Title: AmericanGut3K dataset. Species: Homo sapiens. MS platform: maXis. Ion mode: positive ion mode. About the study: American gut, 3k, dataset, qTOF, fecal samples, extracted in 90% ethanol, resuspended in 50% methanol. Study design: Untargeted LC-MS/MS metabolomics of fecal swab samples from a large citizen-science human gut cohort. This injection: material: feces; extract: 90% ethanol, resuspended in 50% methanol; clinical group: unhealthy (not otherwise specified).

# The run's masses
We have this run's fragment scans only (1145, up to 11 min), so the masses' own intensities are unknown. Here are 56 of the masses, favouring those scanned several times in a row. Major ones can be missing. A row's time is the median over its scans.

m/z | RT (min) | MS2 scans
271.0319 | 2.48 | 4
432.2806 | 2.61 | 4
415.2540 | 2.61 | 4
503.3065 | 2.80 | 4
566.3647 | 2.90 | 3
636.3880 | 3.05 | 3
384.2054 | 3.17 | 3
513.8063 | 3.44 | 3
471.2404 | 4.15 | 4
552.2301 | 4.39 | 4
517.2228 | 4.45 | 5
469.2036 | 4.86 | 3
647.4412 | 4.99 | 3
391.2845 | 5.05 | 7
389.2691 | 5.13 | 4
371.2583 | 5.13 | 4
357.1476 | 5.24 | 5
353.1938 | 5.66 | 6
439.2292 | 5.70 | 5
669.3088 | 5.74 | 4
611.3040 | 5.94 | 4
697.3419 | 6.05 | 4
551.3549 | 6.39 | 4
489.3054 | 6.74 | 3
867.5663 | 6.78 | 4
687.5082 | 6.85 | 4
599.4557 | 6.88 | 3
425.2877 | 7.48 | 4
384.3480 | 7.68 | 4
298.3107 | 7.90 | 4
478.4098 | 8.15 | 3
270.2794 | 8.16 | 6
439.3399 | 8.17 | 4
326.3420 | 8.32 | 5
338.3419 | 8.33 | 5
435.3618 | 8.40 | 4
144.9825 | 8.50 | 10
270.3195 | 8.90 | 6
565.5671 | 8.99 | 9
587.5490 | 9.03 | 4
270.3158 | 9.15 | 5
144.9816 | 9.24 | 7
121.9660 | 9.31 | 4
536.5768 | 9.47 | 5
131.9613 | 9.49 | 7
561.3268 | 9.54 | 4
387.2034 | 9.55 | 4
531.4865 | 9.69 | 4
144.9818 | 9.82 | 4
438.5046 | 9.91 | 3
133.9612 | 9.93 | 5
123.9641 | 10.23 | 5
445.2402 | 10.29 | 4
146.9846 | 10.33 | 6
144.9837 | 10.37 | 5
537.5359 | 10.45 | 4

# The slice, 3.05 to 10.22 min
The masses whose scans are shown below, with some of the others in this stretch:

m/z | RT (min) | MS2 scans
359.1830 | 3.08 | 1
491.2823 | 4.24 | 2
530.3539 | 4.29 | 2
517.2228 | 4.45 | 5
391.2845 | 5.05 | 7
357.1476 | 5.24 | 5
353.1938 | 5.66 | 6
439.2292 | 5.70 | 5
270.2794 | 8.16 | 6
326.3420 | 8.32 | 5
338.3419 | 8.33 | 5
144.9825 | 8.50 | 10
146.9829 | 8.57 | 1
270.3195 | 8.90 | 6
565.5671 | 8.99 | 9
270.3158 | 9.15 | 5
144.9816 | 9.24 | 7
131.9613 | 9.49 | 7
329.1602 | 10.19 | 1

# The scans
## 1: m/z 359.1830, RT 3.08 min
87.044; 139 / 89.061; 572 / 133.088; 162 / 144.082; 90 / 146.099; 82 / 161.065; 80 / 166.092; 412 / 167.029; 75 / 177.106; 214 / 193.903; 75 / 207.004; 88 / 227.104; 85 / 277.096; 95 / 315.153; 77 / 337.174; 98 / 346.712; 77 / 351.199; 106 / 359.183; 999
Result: Low-mass fragments fit 87.044 C4H7O2+.

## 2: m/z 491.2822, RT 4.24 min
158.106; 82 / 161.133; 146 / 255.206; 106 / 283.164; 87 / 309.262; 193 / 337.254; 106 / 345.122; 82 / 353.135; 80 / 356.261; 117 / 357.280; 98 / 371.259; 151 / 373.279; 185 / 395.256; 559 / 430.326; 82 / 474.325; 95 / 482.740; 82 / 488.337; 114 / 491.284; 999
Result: Ion formula probably C22H44NaO10+. This ion alone may not settle the call.

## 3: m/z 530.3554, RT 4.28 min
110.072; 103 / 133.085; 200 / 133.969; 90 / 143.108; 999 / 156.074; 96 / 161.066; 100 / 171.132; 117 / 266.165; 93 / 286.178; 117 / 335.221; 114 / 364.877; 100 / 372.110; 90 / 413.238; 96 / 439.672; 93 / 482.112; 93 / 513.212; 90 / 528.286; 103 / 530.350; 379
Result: The ion is C24H52NO11+. A better scan would help confirm this.

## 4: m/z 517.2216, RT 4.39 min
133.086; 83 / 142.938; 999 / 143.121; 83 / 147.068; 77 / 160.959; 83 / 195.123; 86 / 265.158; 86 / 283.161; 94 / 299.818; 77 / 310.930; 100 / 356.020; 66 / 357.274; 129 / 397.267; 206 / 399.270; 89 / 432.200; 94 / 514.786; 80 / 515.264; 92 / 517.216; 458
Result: Ion formula probably C26H38NaO7S+. This ion alone may not settle the call. Much of the strong signal is not assigned to this ion.

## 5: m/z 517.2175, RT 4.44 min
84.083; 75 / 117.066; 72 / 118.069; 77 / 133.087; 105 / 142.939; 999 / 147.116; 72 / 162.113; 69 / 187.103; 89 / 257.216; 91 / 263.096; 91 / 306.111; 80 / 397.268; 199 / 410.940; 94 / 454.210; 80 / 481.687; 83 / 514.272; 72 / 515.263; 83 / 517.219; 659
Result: Low-mass fragments fit 162.113 C7H16NO3+, 147.116 C11H15+, 133.087 C6H13O3+.

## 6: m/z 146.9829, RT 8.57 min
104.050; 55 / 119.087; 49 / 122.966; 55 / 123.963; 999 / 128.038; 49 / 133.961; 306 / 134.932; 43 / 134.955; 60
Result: Reads as inorganic or metal-containing ion. (p = 0.80)

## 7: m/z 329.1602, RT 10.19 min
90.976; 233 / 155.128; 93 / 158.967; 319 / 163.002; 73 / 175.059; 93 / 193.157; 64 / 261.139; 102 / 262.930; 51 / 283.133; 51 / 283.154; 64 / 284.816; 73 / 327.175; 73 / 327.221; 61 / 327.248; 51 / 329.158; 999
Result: Precursor loses CH2O2 to 283.154. Low-mass fragments fit 155.128 C7H15N4+.

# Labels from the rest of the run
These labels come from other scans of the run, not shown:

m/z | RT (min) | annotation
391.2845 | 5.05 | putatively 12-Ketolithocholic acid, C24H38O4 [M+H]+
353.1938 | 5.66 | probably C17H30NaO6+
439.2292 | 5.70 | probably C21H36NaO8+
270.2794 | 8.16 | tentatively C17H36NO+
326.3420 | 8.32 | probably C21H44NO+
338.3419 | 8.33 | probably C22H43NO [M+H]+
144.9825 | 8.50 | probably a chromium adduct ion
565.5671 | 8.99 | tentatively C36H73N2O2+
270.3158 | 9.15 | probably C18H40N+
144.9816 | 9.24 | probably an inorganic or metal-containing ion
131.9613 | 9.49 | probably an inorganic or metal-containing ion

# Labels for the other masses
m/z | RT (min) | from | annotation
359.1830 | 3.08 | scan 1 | unassigned
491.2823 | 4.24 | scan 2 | tentatively C22H44NaO10+
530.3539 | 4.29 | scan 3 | probably C24H52NO11+
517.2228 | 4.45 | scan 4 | tentatively C26H38NaO7S+ (the spectrum may be mixed)
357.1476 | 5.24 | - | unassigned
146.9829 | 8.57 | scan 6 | probably an inorganic or metal-containing ion
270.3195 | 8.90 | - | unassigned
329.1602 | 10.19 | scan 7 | unassigned